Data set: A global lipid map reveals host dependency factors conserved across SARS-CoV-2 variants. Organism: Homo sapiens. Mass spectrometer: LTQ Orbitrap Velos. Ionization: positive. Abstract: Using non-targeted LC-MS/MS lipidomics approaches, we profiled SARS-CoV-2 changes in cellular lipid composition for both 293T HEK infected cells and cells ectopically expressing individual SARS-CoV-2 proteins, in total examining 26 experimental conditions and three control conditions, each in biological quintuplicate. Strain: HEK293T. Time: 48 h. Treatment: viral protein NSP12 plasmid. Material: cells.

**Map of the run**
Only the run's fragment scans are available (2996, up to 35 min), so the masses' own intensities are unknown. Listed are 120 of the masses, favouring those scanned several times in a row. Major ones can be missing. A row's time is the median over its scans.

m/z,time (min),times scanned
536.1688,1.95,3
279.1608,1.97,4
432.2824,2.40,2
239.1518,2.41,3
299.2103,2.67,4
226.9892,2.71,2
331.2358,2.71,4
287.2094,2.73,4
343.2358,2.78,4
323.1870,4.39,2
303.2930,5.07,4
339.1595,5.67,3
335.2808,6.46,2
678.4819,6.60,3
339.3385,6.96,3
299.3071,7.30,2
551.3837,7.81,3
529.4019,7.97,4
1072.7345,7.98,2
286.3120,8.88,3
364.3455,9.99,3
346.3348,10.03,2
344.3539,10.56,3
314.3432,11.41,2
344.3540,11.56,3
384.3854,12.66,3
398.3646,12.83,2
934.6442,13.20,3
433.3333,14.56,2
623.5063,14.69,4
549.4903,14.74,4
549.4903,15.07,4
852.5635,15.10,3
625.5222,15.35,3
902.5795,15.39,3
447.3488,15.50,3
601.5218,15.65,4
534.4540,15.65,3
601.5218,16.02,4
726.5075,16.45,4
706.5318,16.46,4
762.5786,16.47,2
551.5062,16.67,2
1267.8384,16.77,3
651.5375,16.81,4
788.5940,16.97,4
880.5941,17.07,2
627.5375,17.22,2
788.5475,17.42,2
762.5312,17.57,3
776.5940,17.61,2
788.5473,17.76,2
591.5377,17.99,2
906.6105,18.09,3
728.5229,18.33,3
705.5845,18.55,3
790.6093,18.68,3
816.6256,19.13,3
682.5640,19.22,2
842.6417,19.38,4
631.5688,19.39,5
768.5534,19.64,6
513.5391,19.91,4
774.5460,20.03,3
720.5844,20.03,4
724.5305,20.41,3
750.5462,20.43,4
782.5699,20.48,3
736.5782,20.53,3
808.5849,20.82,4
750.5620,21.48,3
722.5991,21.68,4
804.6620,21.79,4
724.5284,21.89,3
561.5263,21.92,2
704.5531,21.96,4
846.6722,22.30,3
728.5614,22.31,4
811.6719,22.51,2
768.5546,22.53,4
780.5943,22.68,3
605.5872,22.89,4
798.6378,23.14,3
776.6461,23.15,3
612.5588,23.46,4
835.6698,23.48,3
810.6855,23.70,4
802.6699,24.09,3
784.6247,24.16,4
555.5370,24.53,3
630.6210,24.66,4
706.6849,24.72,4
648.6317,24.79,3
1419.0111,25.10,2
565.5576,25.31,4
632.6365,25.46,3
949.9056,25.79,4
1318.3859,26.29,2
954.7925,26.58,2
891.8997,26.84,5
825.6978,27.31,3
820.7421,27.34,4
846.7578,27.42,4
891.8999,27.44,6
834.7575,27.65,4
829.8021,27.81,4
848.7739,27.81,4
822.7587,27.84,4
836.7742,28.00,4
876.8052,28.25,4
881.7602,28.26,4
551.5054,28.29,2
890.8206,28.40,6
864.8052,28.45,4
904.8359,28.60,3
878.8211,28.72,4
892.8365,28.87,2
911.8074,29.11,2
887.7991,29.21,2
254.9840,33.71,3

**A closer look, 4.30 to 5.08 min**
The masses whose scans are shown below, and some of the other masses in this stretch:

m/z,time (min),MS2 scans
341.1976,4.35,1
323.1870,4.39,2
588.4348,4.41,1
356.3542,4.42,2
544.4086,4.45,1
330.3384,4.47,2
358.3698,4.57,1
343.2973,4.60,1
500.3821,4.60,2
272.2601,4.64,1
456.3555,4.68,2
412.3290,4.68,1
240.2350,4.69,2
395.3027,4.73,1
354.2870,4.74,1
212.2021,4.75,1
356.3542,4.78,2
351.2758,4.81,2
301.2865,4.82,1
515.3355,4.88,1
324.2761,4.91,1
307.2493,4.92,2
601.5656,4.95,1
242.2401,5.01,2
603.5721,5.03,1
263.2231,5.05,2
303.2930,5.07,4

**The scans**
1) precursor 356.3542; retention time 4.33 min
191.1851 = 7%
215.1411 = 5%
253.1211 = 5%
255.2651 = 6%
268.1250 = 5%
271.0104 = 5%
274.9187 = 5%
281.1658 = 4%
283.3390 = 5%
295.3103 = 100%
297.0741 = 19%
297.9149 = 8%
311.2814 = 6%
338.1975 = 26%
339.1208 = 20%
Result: Tentative composition C22H46NO2+. This scan alone may not settle the call. Much of the strong signal is not assigned to this ion.

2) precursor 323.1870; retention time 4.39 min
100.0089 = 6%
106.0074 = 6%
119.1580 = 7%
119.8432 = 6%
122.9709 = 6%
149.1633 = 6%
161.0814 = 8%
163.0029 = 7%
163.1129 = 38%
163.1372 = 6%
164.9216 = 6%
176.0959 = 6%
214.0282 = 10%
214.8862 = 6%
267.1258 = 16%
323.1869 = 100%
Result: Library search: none. No confident formula. By mass alone: 163.1129 C11H15O+, 161.0814 C7H13O4+.

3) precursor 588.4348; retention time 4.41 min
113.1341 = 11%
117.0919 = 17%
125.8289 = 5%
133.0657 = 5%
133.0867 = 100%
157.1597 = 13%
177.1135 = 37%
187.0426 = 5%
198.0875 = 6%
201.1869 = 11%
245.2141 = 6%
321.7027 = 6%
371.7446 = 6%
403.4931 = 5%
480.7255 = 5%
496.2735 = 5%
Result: [M+NH4]+ of C28H58O11; best candidate, uncertain: CCCCCCCCOCCOCCOCCOCCOCCOCCOCCOCCOCCOCCO.
Possible structures for C28H58O11 [M+NH4]+ (probability): CCCCCCCCOCCOCCOCCOCCOCCOCCOCCOCCOCCOCCO (0.59) | CCCCC(CC)COCCOCCOCCOCCOCCOCCOCCOCCOCCOCCO (0.05) | something else (0.36)

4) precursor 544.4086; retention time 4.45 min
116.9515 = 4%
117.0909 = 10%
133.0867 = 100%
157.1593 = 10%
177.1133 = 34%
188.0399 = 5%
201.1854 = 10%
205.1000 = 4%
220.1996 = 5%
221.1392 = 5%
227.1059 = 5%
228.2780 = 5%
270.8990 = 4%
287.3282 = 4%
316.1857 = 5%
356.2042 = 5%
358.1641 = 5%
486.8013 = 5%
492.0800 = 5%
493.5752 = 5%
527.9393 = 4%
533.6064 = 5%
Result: [M+NH4]+ of C26H54O10; best candidate, uncertain: CCCCCCCCOCCOCCOCCOCCOCCOCCOCCOCCOCCO.
Possible structures for C26H54O10 [M+NH4]+ (probability): CCCCCCCCOCCOCCOCCOCCOCCOCCOCCOCCOCCO (0.51) | CCCCC(CC)COCCOCCOCCOCCOCCOCCOCCOCCOCCO (0.06) | something else (0.43)

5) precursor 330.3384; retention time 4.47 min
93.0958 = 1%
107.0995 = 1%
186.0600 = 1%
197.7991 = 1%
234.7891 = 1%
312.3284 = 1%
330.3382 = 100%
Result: Tentative composition C20H44NO2+.

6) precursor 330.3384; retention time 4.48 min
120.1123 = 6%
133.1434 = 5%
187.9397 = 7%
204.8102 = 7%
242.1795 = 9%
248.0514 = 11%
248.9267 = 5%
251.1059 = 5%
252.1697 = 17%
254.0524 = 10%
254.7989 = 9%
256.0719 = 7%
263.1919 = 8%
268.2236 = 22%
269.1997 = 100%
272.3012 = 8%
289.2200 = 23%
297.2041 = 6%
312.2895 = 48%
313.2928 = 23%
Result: Tentative composition C20H44NO2+. Much of the strong signal is not assigned to this ion.

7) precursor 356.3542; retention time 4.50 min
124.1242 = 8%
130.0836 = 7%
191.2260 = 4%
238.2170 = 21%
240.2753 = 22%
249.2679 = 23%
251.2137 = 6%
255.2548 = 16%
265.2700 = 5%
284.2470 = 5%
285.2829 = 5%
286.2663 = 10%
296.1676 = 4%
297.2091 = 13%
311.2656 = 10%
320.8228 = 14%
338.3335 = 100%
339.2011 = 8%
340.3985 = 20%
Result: Tentative composition C22H46NO2+. Much of the strong signal is not assigned to this ion.

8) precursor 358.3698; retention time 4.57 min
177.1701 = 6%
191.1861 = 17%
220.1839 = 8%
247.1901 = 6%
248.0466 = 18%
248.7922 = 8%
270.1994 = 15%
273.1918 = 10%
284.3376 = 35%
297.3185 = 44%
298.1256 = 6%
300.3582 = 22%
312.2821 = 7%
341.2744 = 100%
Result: Tentative composition C22H48NO2+. Much of the strong signal is not assigned to this ion.

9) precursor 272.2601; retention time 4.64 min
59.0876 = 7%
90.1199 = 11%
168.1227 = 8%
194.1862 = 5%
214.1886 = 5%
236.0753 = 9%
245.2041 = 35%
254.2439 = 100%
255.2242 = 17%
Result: Tentative composition C16H34NO2+. This scan alone may not settle the call. Much of the strong signal is not assigned to this ion.

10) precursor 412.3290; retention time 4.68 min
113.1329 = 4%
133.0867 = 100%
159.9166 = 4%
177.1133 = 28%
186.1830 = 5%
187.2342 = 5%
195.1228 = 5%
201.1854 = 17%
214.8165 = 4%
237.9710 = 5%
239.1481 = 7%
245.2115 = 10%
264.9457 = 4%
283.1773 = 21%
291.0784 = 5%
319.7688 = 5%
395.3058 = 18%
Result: Tentative composition C20H46NO7+. Another ion of the same compound would help confirm this.

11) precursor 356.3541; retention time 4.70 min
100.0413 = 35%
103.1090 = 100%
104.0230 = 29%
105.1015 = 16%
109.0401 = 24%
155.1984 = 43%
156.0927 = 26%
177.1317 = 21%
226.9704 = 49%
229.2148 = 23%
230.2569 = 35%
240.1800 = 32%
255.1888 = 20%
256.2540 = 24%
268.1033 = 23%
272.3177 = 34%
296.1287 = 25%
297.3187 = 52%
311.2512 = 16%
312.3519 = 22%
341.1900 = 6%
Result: Tentative composition C22H46NO2+. Much of the strong signal is not assigned to this ion.

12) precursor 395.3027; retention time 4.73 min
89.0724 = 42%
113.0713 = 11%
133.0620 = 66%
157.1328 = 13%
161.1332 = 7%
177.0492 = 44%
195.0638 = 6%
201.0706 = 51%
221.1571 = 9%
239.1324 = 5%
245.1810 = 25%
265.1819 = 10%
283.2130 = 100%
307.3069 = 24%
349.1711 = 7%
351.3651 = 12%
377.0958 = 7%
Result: Ion formula C20H43O7+; adduct and structure open. This scan alone may not settle the call. Much of the strong signal is not assigned to this ion.

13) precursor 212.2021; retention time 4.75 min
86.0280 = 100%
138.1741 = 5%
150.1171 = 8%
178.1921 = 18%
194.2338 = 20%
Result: Tentative composition C13H26NO+. Much of the strong signal is not assigned to this ion.

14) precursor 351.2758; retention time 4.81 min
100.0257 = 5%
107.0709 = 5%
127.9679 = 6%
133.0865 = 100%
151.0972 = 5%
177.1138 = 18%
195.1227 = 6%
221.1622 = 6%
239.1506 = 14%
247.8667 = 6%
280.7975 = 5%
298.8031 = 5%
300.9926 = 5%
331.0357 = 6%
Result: [M+H]+ of C18H38O6; best candidate, uncertain: 3,6,9,12,15-Pentaoxatricosan-1-ol, CCCCCCCCOCCOCCOCCOCCOCCO. Class: Organooxygen compounds.
Possible structures for C18H38O6 [M+H]+ (probability): 3,6,9,12,15-Pentaoxatricosan-1-ol, CCCCCCCCOCCOCCOCCOCCOCCO (0.68) | something else (0.32)

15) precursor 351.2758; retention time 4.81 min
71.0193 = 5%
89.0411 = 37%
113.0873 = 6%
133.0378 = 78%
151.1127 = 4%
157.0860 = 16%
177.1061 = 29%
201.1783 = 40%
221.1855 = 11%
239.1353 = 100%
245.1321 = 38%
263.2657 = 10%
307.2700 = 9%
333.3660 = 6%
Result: Ion formula C18H39O6+; adduct and structure open. This scan alone may not settle the call. Much of the strong signal is not assigned to this ion.

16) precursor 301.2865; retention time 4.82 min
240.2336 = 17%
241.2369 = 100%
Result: Ion formula C17H37N2O2+; adduct and structure open. This scan alone may not settle the call. Much of the strong signal is not assigned to this ion.

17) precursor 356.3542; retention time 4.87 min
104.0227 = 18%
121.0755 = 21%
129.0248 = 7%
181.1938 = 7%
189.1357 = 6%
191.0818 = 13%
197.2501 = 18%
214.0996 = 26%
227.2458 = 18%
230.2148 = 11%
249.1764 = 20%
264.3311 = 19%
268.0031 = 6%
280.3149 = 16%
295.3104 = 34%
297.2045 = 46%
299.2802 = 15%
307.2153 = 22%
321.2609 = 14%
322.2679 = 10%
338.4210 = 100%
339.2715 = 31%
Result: Tentative composition C22H46NO2+. Much of the strong signal is not assigned to this ion.

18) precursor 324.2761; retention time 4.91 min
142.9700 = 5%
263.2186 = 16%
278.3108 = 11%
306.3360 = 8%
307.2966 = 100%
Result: Ion formula C16H38NO5+; adduct and structure open. Another ion of the same compound would help confirm this. Much of the strong signal is not assigned to this ion.

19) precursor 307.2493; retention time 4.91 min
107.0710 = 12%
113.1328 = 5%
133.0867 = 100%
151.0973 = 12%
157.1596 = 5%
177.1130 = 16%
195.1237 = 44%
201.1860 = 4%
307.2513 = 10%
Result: Likely CCCCCCCCOCCOCCOCCOCCO (C16H34O5, [M+H]+).
Possible structures for C16H34O5 [M+H]+ (probability): CCCCCCCCOCCOCCOCCOCCO (0.82) | something else (0.18)

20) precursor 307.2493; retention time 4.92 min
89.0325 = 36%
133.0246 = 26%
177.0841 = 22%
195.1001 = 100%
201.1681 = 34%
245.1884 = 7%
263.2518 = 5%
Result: Ion formula C16H35O5+; adduct and structure open. This scan alone may not settle the call. Much of the strong signal is not assigned to this ion.

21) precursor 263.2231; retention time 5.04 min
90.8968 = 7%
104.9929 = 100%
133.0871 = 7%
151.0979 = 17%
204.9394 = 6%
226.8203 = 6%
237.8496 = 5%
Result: Ion formula C14H31O4+; adduct and structure open. This scan alone may not settle the call. Much of the strong signal is not assigned to this ion.

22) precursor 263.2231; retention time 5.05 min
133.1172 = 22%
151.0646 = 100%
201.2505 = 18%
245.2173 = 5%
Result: Ion formula C14H31O4+; adduct and structure open. This scan alone may not settle the call. Much of the strong signal is not assigned to this ion.

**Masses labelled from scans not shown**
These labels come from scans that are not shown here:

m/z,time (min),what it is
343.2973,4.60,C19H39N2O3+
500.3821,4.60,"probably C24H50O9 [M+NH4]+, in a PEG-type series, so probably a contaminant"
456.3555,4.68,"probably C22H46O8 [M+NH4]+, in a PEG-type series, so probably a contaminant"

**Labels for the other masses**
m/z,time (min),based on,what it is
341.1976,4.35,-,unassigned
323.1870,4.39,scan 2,unassigned
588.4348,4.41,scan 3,"tentatively CCCCCCCCOCCOCCOCCOCCOCCOCCOCCOCCOCCOCCO, C28H58O11 [M+NH4]+, usually a lab contaminant"
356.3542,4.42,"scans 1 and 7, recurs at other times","tentatively C22H46NO2+ (the spectrum may be mixed) (perhaps background, or a peak's tail)"
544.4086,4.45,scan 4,"tentatively CCCCCCCCOCCOCCOCCOCCOCCOCCOCCOCCOCCO, C26H54O10 [M+NH4]+, usually a lab contaminant"
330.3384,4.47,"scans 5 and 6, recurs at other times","tentatively C20H44NO2+ (perhaps background, or a peak's tail)"
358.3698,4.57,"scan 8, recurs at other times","tentatively C22H48NO2+ (the spectrum may be mixed) (perhaps background, or a peak's tail)"
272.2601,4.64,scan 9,tentatively C16H34NO2+ (the spectrum may be mixed)
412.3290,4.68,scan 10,"tentatively C20H46NO7+, in a PEG-type series, so probably a contaminant"
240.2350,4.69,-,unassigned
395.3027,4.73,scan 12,probably C20H43O7+ (the spectrum may be mixed)
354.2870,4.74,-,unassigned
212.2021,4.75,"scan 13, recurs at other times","tentatively C13H26NO+ (the spectrum may be mixed) (perhaps background, or a peak's tail)"
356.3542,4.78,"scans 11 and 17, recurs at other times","tentatively C22H46NO2+ (the spectrum may be mixed) (perhaps background, or a peak's tail)"
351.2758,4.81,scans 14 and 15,"tentatively 3,6,9,12,15-Pentaoxatricosan-1-ol, C18H38O6 [M+H]+, usually a lab contaminant"
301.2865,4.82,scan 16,probably C17H37N2O2+ (the spectrum may be mixed)
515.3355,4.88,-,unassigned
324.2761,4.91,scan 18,probably C16H38NO5+ (the spectrum may be mixed)
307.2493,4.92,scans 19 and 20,"likely CCCCCCCCOCCOCCOCCOCCO, C16H34O5 [M+H]+, usually a lab contaminant"
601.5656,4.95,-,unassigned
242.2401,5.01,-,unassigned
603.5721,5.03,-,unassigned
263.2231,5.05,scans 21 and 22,probably C14H31O4+ (the spectrum may be mixed)
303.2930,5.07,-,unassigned